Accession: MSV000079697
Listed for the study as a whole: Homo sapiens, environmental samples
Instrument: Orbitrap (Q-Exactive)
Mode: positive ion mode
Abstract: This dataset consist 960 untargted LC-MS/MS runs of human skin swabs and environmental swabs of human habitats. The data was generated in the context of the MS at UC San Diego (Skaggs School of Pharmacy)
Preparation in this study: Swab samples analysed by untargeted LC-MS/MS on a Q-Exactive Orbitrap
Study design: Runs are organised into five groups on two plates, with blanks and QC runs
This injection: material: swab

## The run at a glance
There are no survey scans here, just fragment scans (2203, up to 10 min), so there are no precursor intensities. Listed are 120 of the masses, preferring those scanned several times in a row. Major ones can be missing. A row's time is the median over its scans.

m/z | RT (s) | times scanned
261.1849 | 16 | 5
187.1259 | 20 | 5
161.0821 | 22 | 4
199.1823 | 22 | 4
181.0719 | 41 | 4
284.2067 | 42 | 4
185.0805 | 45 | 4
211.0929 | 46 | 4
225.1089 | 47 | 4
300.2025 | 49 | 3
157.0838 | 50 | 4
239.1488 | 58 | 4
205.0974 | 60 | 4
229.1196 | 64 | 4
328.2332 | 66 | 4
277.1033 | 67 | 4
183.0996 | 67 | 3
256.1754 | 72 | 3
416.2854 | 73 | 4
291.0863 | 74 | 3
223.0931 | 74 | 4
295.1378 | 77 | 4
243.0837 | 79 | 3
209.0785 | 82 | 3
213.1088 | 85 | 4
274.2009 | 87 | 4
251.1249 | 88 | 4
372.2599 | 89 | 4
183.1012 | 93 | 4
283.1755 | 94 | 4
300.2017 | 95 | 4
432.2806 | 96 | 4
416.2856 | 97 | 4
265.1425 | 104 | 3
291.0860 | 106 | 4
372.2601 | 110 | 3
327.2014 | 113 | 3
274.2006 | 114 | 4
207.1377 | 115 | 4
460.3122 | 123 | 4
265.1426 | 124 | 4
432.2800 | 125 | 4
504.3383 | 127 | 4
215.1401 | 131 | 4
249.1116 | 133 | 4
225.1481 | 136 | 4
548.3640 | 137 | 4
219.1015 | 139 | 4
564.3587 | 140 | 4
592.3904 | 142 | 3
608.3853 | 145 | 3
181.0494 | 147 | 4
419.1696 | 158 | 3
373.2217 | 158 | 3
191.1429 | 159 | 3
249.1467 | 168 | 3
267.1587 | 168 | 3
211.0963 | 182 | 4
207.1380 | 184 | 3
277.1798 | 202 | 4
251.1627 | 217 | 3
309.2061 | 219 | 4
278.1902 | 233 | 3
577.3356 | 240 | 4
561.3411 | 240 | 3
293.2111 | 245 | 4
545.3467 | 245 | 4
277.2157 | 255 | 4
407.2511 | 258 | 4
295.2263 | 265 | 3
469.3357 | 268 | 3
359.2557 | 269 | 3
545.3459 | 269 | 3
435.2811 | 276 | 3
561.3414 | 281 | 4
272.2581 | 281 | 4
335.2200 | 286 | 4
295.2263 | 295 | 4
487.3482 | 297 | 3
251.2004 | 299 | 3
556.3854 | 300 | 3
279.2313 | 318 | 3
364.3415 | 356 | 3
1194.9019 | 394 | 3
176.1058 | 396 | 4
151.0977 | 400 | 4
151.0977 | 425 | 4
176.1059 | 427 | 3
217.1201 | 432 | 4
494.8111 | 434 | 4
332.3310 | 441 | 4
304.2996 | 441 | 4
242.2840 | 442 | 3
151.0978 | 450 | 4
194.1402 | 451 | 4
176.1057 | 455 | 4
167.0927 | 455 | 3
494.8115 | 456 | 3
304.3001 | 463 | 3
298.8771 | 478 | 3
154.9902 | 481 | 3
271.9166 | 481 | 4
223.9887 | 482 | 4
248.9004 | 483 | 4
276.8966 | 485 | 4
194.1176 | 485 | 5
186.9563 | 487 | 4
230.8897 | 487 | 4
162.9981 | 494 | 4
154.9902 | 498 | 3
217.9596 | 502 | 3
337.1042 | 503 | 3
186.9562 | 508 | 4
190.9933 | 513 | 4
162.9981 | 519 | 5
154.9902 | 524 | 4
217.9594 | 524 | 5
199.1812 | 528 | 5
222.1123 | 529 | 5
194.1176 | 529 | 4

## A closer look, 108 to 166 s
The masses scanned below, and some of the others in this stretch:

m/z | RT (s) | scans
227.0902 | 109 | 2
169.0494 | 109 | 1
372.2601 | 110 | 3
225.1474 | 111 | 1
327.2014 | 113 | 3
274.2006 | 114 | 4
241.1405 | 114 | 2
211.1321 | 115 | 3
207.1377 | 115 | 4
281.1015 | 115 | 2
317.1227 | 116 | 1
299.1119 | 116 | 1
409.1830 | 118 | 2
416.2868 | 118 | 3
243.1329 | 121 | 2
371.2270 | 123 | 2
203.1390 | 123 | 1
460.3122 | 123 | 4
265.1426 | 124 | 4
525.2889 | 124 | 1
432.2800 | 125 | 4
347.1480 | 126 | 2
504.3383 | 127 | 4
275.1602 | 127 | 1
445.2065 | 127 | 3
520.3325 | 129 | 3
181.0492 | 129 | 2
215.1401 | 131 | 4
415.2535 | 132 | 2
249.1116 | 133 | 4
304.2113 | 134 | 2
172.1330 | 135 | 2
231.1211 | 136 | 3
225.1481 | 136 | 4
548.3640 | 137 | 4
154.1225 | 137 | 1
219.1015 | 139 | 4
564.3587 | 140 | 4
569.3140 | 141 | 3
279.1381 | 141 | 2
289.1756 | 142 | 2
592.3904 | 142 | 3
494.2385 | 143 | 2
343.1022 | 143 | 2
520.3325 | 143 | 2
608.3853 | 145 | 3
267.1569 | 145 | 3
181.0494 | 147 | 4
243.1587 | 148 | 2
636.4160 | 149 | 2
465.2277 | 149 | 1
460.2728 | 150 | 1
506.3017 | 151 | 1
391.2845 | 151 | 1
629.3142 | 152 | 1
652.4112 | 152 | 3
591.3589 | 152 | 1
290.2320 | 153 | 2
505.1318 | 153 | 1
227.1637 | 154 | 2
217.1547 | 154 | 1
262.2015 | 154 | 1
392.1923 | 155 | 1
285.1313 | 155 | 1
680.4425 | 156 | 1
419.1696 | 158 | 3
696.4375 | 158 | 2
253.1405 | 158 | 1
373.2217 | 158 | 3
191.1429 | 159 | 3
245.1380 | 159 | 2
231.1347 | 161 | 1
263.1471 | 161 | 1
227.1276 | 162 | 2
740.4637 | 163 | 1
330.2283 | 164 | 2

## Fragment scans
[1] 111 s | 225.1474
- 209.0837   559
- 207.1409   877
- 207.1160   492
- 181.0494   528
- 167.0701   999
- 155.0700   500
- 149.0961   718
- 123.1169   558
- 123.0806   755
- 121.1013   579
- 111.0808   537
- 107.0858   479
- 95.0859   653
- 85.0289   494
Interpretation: Ion formula C13H21O3+; adduct and structure open.
Peak assignments: m/z 85.0289 C4H5O2+ | m/z 95.0859 C7H11+ | m/z 107.0858 C8H11+ | m/z 111.0808 C7H11O+ | m/z 121.1013 C9H13+ | m/z 123.1169 C9H15+ | m/z 149.0961 C10H13O+ loss of C3H8O2 | m/z 155.0700 C8H11O3+ loss of C5H10 | m/z 167.0701 C9H11O3+ loss of C4H10

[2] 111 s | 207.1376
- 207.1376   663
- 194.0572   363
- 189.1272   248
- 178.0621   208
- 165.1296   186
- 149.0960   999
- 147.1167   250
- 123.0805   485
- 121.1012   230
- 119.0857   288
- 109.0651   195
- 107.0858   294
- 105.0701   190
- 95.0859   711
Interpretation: Ion formula C13H19O2+; adduct and structure open.
Chance of each structure for C13H18O2 [M+H]+: 4-Oxo-b-ionone, CC(=O)C=CC1=C(C)C(=O)CCC1(C)C: 0.08 | 3,5,5-trimethyl-4-[(E)-3-oxobut-1-enyl]cyclohex-2-en-1-one, CC(=O)C=CC1C(C)=CC(=O)CC1(C)C: 0.05 | something else: 0.87
Peak assignments: m/z 95.0859 C7H11+ | m/z 105.0701 C8H9+ | m/z 107.0858 C8H11+ | m/z 109.0651 C7H9O+ loss of C6H10O | m/z 119.0857 C9H11+ loss of C4H8O2 | m/z 121.1012 C9H13+ loss of C4H6O2 | m/z 147.1167 C11H15+ loss of C2H4O2 | m/z 149.0960 C10H13O+ loss of C3H6O | m/z 189.1272 C13H17O+ loss of H2O | m/z 207.1376 C13H19O2+ (precursor)

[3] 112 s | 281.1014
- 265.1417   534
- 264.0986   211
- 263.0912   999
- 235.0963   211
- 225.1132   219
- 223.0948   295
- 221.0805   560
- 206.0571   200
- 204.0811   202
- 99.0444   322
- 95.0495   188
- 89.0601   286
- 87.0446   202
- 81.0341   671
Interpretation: Ion formula probably C14H17O6+.
Peak assignments: m/z 81.0341 C5H5O+ | m/z 87.0446 C4H7O2+ | m/z 89.0601 C4H9O2+ | m/z 95.0495 C6H7O+ | m/z 99.0444 C5H7O2+ | m/z 206.0571 C11H10O4+• | m/z 221.0805 C12H13O4+ loss of C2H4O2 | m/z 225.1132 C12H17O4+ loss of C2O2 | m/z 235.0963 C13H15O4+ loss of CH2O2 | m/z 263.0912 C14H15O5+ loss of H2O | m/z 264.0986 C14H16O5+•

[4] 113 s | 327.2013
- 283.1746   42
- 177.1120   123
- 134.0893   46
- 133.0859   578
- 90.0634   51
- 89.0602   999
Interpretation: Ion formula C14H31O8+; adduct and structure open. Likely class: Organooxygen compounds.
Peak assignments: m/z 89.0602 C4H9O2+ | m/z 133.0859 C6H13O3+ | m/z 177.1120 C8H17O4+ | m/z 283.1746 C12H27O7+ loss of C2H4O

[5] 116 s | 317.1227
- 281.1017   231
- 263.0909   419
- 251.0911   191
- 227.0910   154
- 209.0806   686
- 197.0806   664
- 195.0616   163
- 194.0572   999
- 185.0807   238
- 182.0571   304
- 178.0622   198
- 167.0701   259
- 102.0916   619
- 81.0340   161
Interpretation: Likely formula C14H20O8 ([M+H]+, ion C14H21O8+).
Peak assignments: m/z 81.0340 C5H5O+ | m/z 167.0701 C9H11O3+ | m/z 178.0622 C10H10O3+• | m/z 182.0571 C9H10O4+• | m/z 185.0807 C9H13O4+ | m/z 194.0572 C10H10O4+• | m/z 197.0806 C10H13O4+ | m/z 209.0806 C11H13O4+ | m/z 227.0910 C11H15O5+ loss of C3H6O3 | m/z 251.0911 C13H15O5+ | m/z 263.0909 C14H15O5+ loss of 3 H2O | m/z 281.1017 C14H17O6+ loss of 2 H2O

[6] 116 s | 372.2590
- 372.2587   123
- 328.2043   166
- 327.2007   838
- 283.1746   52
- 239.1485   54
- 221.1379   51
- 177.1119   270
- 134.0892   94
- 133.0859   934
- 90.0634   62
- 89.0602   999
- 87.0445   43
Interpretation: Likely formula C16H34O8 ([M+NH4]+, ion C16H38NO8+). Likely class: Organooxygen compounds.
Chance of each structure for C16H34O8 [M+NH4]+: CCOCCOCCOCCOCCOCCOCCOCCO: 0.20 | something else: 0.80
Peak assignments: m/z 87.0445 C4H7O2+ | m/z 89.0602 C4H9O2+ | m/z 133.0859 C6H13O3+ | m/z 177.1119 C8H17O4+ | m/z 239.1485 C10H23O6+ | m/z 283.1746 C12H27O7+ loss of C4H11NO | m/z 327.2007 C14H31O8+ loss of C2H7N | m/z 372.2587 C16H38NO8+ (precursor)

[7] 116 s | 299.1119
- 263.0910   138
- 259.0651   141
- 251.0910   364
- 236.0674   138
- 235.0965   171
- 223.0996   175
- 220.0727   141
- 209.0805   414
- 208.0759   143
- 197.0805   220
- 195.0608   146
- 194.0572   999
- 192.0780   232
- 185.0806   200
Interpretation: Comes out with scan 5, and together they fit one molecule, C14H20O8, as [M+H]+ there and [M+H-H2O]+ here. That would make the ion C14H19O7+.
Peak assignments: m/z 185.0806 C9H13O4+ | m/z 192.0780 C11H12O3+• | m/z 194.0572 C10H10O4+• | m/z 197.0805 C10H13O4+ | m/z 209.0805 C11H13O4+ loss of C3H6O3 | m/z 220.0727 C12H12O4+• | m/z 235.0965 C13H15O4+ loss of CH2O2 + H2O | m/z 236.0674 C12H12O5+• | m/z 251.0910 C13H15O5+ loss of CH4O2 | m/z 263.0910 C14H15O5+ loss of 2 H2O

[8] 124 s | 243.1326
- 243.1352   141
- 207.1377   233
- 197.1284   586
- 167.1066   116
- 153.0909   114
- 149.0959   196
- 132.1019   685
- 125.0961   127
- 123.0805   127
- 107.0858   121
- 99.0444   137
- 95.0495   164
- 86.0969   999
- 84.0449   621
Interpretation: Likely formula C11H18N2O4 ([M+H]+, ion C11H19N2O4+). Likely class: Carboxylic acids and derivatives.
Chance of each structure for C11H18N2O4 [M+H]+: Pyroglutamylleucine, CC(C)CC(NC(=O)C1CCC(=O)N1)C(=O)O: 0.13 | CC(C)CC1NC(=O)C(CCC(=O)O)NC1=O: 0.03 | something else: 0.84
Peak assignments: m/z 84.0449 C4H6NO+ | m/z 86.0969 C5H12N+ | m/z 95.0495 C6H7O+ | m/z 99.0444 C5H7O2+ | m/z 107.0858 C8H11+ | m/z 125.0961 C8H13O+ | m/z 132.1019 C6H14NO2+ | m/z 149.0959 C10H13O+ loss of CH6N2O3 | m/z 153.0909 C9H13O2+ loss of C2H6N2O2 | m/z 167.1066 C10H15O2+ loss of CH4N2O2 | m/z 197.1284 C10H17N2O2+ loss of CH2O2 | m/z 243.1352 C11H19N2O4+ (precursor)

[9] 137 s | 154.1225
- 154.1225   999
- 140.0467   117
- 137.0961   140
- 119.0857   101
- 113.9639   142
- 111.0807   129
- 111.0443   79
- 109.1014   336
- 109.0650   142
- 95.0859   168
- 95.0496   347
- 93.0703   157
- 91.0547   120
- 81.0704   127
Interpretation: Ion formula C9H16NO+; adduct and structure open.
Peak assignments: m/z 81.0704 C6H9+ loss of C3H7NO | m/z 91.0547 C7H7+ | m/z 93.0703 C7H9+ loss of C2H7NO | m/z 95.0496 C6H7O+ loss of C3H9N | m/z 95.0859 C7H11+ loss of C2H5NO | m/z 109.0650 C7H9O+ loss of C2H7N | m/z 109.1014 C8H13+ loss of CH3NO | m/z 111.0807 C7H11O+ loss of C2H5N | m/z 119.0857 C9H11+ loss of H2O + NH3 | m/z 137.0961 C9H13O+ loss of NH3 | m/z 154.1225 C9H16NO+ (precursor)

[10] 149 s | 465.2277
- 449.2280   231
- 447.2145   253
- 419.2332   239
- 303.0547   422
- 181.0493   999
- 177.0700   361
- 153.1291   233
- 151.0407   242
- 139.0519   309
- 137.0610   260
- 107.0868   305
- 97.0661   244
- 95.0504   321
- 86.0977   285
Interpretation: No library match. No formula scored well.

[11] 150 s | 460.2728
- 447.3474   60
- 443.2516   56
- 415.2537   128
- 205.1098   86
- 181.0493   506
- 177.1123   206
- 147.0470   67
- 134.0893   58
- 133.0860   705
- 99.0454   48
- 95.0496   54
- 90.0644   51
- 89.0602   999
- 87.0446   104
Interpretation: Likely formula C19H38O11 ([M+NH4]+, ion C19H42NO11+).
Chance of each structure for C19H38O11 [M+NH4]+: O=COCCOCCOCCOCCOCCOCCOCCOCCOCCO (in silico): 0.18 | O=C(O)CCOCCOCCOCCOCCOCCOCCOCCOCCO: 0.12 | something else: 0.70
Peak assignments: m/z 87.0446 C4H7O2+ | m/z 89.0602 C4H9O2+ | m/z 95.0496 C6H7O+ | m/z 133.0860 C6H13O3+ | m/z 177.1123 C8H17O4+ | m/z 181.0493 C9H9O4+ | m/z 415.2537 C18H39O10+ loss of CH3NO | m/z 443.2516 C19H39O11+ loss of NH3

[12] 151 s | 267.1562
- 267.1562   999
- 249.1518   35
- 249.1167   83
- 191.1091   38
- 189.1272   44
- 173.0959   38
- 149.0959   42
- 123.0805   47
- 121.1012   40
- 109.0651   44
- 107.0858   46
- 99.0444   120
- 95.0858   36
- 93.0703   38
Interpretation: Likely formula C13H24O4 ([M+Na]+, ion C13H24NaO4+). This ion alone may not settle the call.
Peak assignments: m/z 93.0703 C7H9+ | m/z 95.0858 C7H11+ | m/z 99.0444 C5H7O2+ | m/z 107.0858 C8H11+ | m/z 109.0651 C7H9O+ | m/z 121.1012 C9H13+ | m/z 149.0959 C10H13O+ | m/z 189.1272 C13H17O+ | m/z 267.1562 C13H24NaO4+ (precursor)

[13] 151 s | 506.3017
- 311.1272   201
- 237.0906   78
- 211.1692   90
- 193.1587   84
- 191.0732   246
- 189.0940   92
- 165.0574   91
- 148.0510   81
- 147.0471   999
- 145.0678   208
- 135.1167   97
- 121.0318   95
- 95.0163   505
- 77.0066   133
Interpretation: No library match. No formula scored well. Low-mass fragments fit 135.1167 C10H15+.

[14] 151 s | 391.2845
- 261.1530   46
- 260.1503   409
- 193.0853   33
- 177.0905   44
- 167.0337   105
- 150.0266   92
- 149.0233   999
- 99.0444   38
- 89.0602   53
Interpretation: Likely formula C24H38O4 ([M+H]+, ion C24H39O4+).
Chance of each structure for C24H38O4 [M+H]+: bis[(2E)-3,7-dimethylocta-2,6-dienyl] butanedioate, CC(C)=CCCC(C)=CCOC(=O)CCC(=O)OCC=C(C)CCC=C(C)C: 0.05 | CC(=O)OCC=C(C)CCC=C(C)CCC=C(CCC=C(C)C)COC(C)=O: 0.04 | CC(=O)OCC=C(C)CCC=C(C)CC(C=C(C)CCC=C(C)C)OC(C)=O: 0.03 | something else: 0.88
Peak assignments: m/z 149.0233 C8H5O3+ | m/z 167.0337 C8H7O4+ | m/z 177.0905 C11H13O2+

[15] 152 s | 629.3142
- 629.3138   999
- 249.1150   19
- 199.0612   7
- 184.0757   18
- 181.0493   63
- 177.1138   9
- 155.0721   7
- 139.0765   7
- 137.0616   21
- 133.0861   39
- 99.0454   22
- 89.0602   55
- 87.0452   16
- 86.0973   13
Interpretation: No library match. No formula scored well. Low-mass fragments fit 139.0765 C8H11O2+, 89.0602 C4H9O2+, 86.0973 C5H12N+. Possible markers: 89.0602 (polyethylene glycol unit).

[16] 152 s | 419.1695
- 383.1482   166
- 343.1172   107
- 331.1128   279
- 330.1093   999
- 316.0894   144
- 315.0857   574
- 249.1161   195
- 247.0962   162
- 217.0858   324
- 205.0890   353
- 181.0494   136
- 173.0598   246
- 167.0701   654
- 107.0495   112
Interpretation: [M+H]+ of C22H26O8; probably syringaresinol, COc1cc(C2OCC3C(c4cc(OC)c(O)c(OC)c4)OCC23)cc(OC)c1O or a near isomer.
Chance of each structure for C22H26O8 [M+H]+: syringaresinol, COc1cc(C2OCC3C(c4cc(OC)c(O)c(OC)c4)OCC23)cc(OC)c1O: 0.42 | something else: 0.58
Peak assignments: m/z 107.0495 C7H7O+ | m/z 167.0701 C9H11O3+ | m/z 173.0598 C11H9O2+ | m/z 181.0494 C9H9O4+ | m/z 217.0858 C13H13O3+ | m/z 247.0962 C14H15O4+ | m/z 315.0857 C17H15O6+ | m/z 330.1093 C18H18O6+• | m/z 343.1172 C19H19O6+ loss of C3H8O2 | m/z 383.1482 C22H23O6+ loss of 2 H2O

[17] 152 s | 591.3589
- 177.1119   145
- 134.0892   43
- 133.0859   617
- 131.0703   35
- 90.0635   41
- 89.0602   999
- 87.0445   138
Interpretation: Neutral formula C26H54O14 ([M+H]+); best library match HO-PEG13-OH, SMILES OCCOCCOCCOCCOCCOCCOCCOCCOCCOCCOCCOCCOCCO.
Peak assignments: m/z 87.0445 C4H7O2+ | m/z 89.0602 C4H9O2+ (*CCOCCO) | m/z 131.0703 C6H11O3+ | m/z 133.0859 C6H13O3+ (*CCOCCOCCO) | m/z 177.1119 C8H17O4+ (*CCOCCOCCOCCO)

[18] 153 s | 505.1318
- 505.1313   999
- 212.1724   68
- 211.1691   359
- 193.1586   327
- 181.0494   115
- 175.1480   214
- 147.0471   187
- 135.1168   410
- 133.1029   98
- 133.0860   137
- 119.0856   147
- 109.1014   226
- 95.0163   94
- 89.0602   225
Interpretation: Ion formula probably C22H26NaO12+.
Peak assignments: m/z 89.0602 C4H9O2+ | m/z 109.1014 C8H13+ | m/z 119.0856 C9H11+ | m/z 133.0860 C6H13O3+ | m/z 135.1168 C10H15+ | m/z 175.1480 C13H19+ | m/z 181.0494 C9H9O4+ | m/z 193.1586 C13H21O+ | m/z 505.1313 C22H26NaO12+ (precursor)

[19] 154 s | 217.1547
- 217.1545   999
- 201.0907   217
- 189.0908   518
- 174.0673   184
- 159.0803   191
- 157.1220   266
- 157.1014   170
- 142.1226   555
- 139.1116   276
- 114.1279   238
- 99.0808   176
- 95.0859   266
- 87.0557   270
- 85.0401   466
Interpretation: Ion formula probably C10H21N2O3+.
Peak assignments: m/z 85.0401 C3H5N2O+ | m/z 87.0557 C3H7N2O+ | m/z 95.0859 C7H11+ | m/z 99.0808 C6H11O+ | m/z 114.1279 C7H16N+ | m/z 139.1116 C9H15O+ loss of CH6N2O2 | m/z 142.1226 C8H16NO+ loss of C2H5NO2 | m/z 157.1220 C9H17O2+ loss of CH4N2O | m/z 217.1545 C10H21N2O3+ (precursor)

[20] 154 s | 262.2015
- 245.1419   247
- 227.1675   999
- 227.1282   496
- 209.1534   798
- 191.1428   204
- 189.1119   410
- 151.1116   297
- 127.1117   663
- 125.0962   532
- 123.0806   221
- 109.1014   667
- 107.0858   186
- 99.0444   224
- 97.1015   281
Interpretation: Likely formula C13H24O4 ([M+NH4]+, ion C13H28NO4+).
Peak assignments: m/z 97.1015 C7H13+ | m/z 99.0444 C5H7O2+ | m/z 107.0858 C8H11+ | m/z 109.1014 C8H13+ | m/z 125.0962 C8H13O+ | m/z 127.1117 C8H15O+ | m/z 151.1116 C10H15O+ | m/z 189.1119 C9H17O4+ loss of C4H11N | m/z 191.1428 C13H19O+ | m/z 209.1534 C13H21O2+ loss of 2 H2O + NH3

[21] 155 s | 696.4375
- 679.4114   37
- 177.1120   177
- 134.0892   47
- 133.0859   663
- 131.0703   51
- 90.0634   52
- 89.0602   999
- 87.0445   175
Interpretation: Likely HO-PEG15-OH, OCCOCCOCCOCCOCCOCCOCCOCCOCCOCCOCCOCCOCCOCCOCCO (C30H62O16, [M+NH4]+).
Chance of each structure for C30H62O16 [M+NH4]+: HO-PEG15-OH, OCCOCCOCCOCCOCCOCCOCCOCCOCCOCCOCCOCCOCCOCCOCCO: 0.89 | something else: 0.11
Peak assignments: m/z 87.0445 C4H7O2+ | m/z 89.0602 C4H9O2+ (*CCOCCO) | m/z 131.0703 C6H11O3+ | m/z 133.0859 C6H13O3+ (*CCOCCOCCO) | m/z 177.1120 C8H17O4+ (*CCOCCOCCOCCO)

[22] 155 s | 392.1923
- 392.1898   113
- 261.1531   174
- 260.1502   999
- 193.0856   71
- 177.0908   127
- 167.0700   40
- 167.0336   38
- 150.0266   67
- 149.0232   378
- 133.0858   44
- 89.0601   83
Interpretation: Probably not a sample metabolite as such: magnesium adduct ion, MgC16H33N2O5Cl+.

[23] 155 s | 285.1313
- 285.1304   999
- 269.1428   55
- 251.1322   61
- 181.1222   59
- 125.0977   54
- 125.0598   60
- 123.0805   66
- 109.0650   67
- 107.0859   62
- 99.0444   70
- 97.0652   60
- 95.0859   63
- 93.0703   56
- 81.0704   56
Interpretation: Ion formula probably C12H22NaO6+. A better scan would help confirm this.
Peak assignments: m/z 81.0704 C6H9+ | m/z 93.0703 C7H9+ | m/z 95.0859 C7H11+ | m/z 97.0652 C6H9O+ | m/z 99.0444 C5H7O2+ | m/z 107.0859 C8H11+ | m/z 109.0650 C7H9O+ | m/z 125.0598 C7H9O2+ | m/z 181.1222 C11H17O2+ | m/z 285.1304 C12H22NaO6+ (precursor)

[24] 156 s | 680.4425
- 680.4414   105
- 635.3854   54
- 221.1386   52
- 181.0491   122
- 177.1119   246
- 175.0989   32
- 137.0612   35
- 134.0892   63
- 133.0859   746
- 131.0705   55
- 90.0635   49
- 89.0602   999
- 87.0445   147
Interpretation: Likely formula C30H62O15 ([M+NH4]+, ion C30H66NO15+). Likely class: Organooxygen compounds.
Chance of each structure for C30H62O15 [M+NH4]+: CCOCCOCCOCCOCCOCCOCCOCCOCCOCCOCCOCCOCCOCCOCCO: 0.43 | OCCOCCOCCOCCOCCOCCOCCCCOCCOCCOCCOCCOCCOCCOCCO: 0.17 | something else: 0.40
Peak assignments: m/z 87.0445 C4H7O2+ | m/z 89.0602 C4H9O2+ | m/z 131.0705 C6H11O3+ | m/z 133.0859 C6H13O3+ | m/z 177.1119 C8H17O4+ | m/z 181.0491 C9H9O4+ | m/z 221.1386 C10H21O5+ | m/z 635.3854 C28H59O15+ loss of C2H7N | m/z 680.4414 C30H66NO15+ (precursor)

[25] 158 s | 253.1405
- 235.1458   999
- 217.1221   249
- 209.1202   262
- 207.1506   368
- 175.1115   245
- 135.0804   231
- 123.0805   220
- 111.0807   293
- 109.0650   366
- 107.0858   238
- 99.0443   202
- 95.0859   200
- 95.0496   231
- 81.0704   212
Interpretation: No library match. No formula scored well. Low-mass fragments fit 111.0807 C7H11O+, 99.0443 C5H7O2+, 95.0859 C7H11+, 81.0704 C6H9+.

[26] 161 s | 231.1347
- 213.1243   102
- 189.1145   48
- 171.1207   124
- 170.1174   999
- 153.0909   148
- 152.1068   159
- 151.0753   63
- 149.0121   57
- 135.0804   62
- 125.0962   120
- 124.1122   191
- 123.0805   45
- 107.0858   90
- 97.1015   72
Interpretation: Likely formula C10H18N2O4 ([M+H]+, ion C10H19N2O4+). Likely class: Fatty Acyls.
Chance of each structure for C10H18N2O4 [M+H]+: NC(=O)NC(=O)CCCCCCCC(=O)O (in silico): 0.22 | something else: 0.78
Peak assignments: m/z 97.1015 C7H13+ | m/z 107.0858 C8H11+ | m/z 124.1122 C8H14N+ | m/z 125.0962 C8H13O+ | m/z 135.0804 C9H11O+ | m/z 151.0753 C9H11O2+ | m/z 152.1068 C9H14NO+ loss of CH5NO3 | m/z 153.0909 C9H13O2+ loss of CH6N2O2 | m/z 170.1174 C9H16NO2+ loss of CH3NO2 | m/z 213.1243 C10H17N2O3+ loss of H2O

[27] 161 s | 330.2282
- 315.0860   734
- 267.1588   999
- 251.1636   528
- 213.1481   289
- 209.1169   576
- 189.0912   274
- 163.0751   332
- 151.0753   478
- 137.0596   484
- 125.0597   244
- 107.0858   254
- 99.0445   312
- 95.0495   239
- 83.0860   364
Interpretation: Ion formula probably C17H32NO5+. A better scan would help confirm this.
Peak assignments: m/z 83.0860 C6H11+ | m/z 95.0495 C6H7O+ | m/z 99.0445 C5H7O2+ | m/z 107.0858 C8H11+ | m/z 125.0597 C7H9O2+ | m/z 137.0596 C8H9O2+ | m/z 151.0753 C9H11O2+ | m/z 163.0751 C10H11O2+ | m/z 213.1481 C12H21O3+ | m/z 251.1636 C15H23O3+ | m/z 267.1588 C15H23O4+

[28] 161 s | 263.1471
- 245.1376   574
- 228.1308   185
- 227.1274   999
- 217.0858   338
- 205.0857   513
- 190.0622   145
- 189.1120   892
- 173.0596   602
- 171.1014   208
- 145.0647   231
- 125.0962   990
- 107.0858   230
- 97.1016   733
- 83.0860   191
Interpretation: Probably MG 9:1;O2, C12H22O6, as [M+H]+.
Peak assignments: m/z 83.0860 C6H11+ | m/z 97.1016 C7H13+ | m/z 107.0858 C8H11+ | m/z 125.0962 C8H13O+ | m/z 145.0647 C10H9O+ | m/z 171.1014 C9H15O3+ loss of C3H8O3 | m/z 189.1120 C9H17O4+ loss of C3H6O2 | m/z 227.1274 C12H19O4+ loss of 2 H2O | m/z 245.1376 C12H21O5+ loss of H2O

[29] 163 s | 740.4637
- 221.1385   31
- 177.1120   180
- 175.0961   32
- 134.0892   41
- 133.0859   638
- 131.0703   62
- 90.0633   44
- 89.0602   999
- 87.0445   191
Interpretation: Likely HO-PEG16-OH, OCCOCCOCCOCCOCCOCCOCCOCCOCCOCCOCCOCCOCCOCCOCCOCCO (C32H66O17, [M+NH4]+). Likely class: Organooxygen compounds.
Chance of each structure for C32H66O17 [M+NH4]+: HO-PEG16-OH, OCCOCCOCCOCCOCCOCCOCCOCCOCCOCCOCCOCCOCCOCCOCCOCCO: 0.84 | something else: 0.16
Peak assignments: m/z 87.0445 C4H7O2+ | m/z 89.0602 C4H9O2+ (*CCOCCO) | m/z 131.0703 C6H11O3+ | m/z 133.0859 C6H13O3+ (*CCOCCOCCO) | m/z 177.1120 C8H17O4+ (*CCOCCOCCOCCO)

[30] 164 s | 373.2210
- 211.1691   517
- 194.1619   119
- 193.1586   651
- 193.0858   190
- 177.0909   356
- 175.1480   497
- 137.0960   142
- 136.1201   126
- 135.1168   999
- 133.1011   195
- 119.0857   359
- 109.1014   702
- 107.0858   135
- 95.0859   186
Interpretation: Likely formula C19H32O7 ([M+H]+, ion C19H33O7+). Likely class: Fatty Acyls.
Chance of each structure for C19H32O7 [M+H]+: CC1=CC(=O)CC(C)(C)C1CCC(C)OC1OC(CO)C(O)C(O)C1O: 0.12 | something else: 0.88
Peak assignments: m/z 95.0859 C7H11+ | m/z 107.0858 C8H11+ | m/z 109.1014 C8H13+ | m/z 119.0857 C9H11+ | m/z 133.1011 C10H13+ | m/z 135.1168 C10H15+ | m/z 137.0960 C9H13O+ | m/z 175.1480 C13H19+ | m/z 177.0909 C11H13O2+ | m/z 193.0858 C11H13O3+ | m/z 193.1586 C13H21O+ | m/z 211.1691 C13H23O2+

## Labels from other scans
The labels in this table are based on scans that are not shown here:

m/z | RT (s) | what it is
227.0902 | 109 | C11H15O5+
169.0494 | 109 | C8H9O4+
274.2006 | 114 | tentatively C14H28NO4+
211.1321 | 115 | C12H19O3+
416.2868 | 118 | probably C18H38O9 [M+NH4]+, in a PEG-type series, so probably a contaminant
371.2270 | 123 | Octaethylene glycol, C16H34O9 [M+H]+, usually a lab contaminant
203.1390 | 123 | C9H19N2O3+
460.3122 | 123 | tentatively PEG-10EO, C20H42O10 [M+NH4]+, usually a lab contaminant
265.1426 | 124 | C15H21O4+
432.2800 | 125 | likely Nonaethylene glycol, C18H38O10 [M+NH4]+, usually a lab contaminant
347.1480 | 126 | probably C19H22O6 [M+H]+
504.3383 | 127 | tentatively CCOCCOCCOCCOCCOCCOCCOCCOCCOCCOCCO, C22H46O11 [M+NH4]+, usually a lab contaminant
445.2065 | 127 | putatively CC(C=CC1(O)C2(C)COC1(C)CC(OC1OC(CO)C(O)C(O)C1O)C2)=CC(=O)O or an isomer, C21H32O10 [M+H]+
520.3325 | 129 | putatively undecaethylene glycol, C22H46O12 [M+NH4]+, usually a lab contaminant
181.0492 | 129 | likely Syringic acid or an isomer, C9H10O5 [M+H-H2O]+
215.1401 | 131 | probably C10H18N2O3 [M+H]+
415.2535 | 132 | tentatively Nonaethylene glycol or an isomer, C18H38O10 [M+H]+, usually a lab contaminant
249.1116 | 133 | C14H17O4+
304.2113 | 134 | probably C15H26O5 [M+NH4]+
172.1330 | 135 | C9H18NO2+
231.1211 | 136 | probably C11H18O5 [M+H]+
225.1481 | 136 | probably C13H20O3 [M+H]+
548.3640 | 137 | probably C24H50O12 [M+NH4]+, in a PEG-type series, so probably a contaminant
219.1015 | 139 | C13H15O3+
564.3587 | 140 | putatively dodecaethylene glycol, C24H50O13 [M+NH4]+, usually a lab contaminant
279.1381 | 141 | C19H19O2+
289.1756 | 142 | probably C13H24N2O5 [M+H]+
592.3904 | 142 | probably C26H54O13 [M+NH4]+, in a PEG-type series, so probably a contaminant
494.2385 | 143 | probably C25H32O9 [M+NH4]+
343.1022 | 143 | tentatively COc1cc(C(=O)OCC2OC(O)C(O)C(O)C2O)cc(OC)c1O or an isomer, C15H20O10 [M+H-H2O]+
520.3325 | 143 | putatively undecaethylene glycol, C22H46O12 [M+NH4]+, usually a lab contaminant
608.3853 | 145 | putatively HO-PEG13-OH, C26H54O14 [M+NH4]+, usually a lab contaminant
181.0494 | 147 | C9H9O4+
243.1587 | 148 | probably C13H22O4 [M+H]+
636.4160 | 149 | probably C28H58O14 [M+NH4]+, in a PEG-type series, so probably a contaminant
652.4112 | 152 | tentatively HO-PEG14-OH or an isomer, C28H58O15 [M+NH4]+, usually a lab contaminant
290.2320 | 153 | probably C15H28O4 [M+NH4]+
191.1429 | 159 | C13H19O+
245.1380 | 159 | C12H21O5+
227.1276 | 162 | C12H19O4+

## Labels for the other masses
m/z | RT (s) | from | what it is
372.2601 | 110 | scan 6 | probably C16H34O8 [M+NH4]+, in a PEG-type series, so probably a contaminant
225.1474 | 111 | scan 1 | C13H21O3+
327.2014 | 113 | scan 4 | C14H31O8+, in a PEG-type series, so probably a contaminant
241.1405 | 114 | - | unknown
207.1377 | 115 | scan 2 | C13H19O2+
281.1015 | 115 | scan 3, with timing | probably [M+H-2H2O]+ of the molecule that gives 317.1227 (C14H20O8)
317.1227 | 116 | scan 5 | probably C14H20O8 [M+H]+
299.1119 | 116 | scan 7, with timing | probably [M+H-H2O]+ of the molecule that gives 317.1227 (C14H20O8)
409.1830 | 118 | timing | probably [M+K]+ of the molecule that gives 371.2270 (Octaethylene glycol), usually a lab contaminant
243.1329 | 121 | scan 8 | probably C11H18N2O4 [M+H]+
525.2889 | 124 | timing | probably [M+Na]+ of the molecule that gives 520.3325 (putatively undecaethylene glycol), usually a lab contaminant
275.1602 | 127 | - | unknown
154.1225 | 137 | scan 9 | C9H16NO+
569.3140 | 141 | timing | probably [M+Na]+ of the molecule that gives 564.3587 (putatively dodecaethylene glycol), usually a lab contaminant
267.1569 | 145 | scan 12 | probably C13H24O4 [M+Na]+
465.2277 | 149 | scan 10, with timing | probably [M+Na]+ of the molecule that gives 460.2728 (C19H38O11)
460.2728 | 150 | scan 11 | probably C19H38O11 [M+NH4]+
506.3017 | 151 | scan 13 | unknown
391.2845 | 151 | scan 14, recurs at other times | probably C24H38O4 [M+H]+ (perhaps background, or a peak's tail)
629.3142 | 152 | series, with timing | probably [M+K]+ of the molecule that gives 591.3589 (putatively HO-PEG13-OH), usually a lab contaminant
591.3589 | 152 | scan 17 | putatively HO-PEG13-OH, C26H54O14 [M+H]+, usually a lab contaminant
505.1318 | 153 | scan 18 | tentatively C22H26NaO12+
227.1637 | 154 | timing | probably [M+H-H2O]+ of the molecule that gives 262.2015 (C13H24O4)
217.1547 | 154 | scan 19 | tentatively C10H21N2O3+
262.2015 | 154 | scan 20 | probably C13H24O4 [M+NH4]+
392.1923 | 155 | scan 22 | probably a magnesium adduct ion
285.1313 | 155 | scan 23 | tentatively C12H22NaO6+
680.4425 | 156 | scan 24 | probably C30H62O15 [M+NH4]+, in a PEG-type series, so probably a contaminant
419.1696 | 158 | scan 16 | likely syringaresinol or an isomer, C22H26O8 [M+H]+
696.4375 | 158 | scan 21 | likely HO-PEG15-OH, C30H62O16 [M+NH4]+, usually a lab contaminant
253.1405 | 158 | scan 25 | unknown
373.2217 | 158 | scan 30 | probably C19H32O7 [M+H]+
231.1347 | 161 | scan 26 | probably C10H18N2O4 [M+H]+
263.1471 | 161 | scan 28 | likely MG 9:1;O2, C12H22O6 [M+H]+
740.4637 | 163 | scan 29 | likely HO-PEG16-OH, C32H66O17 [M+NH4]+, usually a lab contaminant
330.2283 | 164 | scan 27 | tentatively C17H32NO5+

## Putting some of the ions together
- At 116 s, 3 masses probably come from one molecule, C14H20O8: 317.1227 [M+H]+, 299.1119 [M+H-H2O]+ and 281.1015 [M+H-2H2O]+.
- At 123 s, 2 masses probably come from one molecule, Octaethylene glycol (C16H34O9), usually a lab contaminant: 371.2270 [M+H]+ and 409.1830 [M+K]+.
- At 129 s, 2 masses probably come from one molecule, putatively undecaethylene glycol (C22H46O12), usually a lab contaminant: 520.3325 [M+NH4]+ and 525.2889 [M+Na]+.
- At 140 s, 2 masses probably come from one molecule, putatively dodecaethylene glycol (C24H50O13), usually a lab contaminant: 564.3587 [M+NH4]+ and 569.3140 [M+Na]+.
- At 150 s, 2 masses probably come from one molecule, C19H38O11: 460.2728 [M+NH4]+ and 465.2277 [M+Na]+.
- At 152 s, 2 masses probably come from one molecule, putatively HO-PEG13-OH (C26H54O14), usually a lab contaminant: 591.3589 [M+H]+ and 629.3142 [M+K]+.
- At 154 s, 2 masses probably come from one molecule, C13H24O4: 262.2015 [M+NH4]+ and 227.1637 [M+H-H2O]+.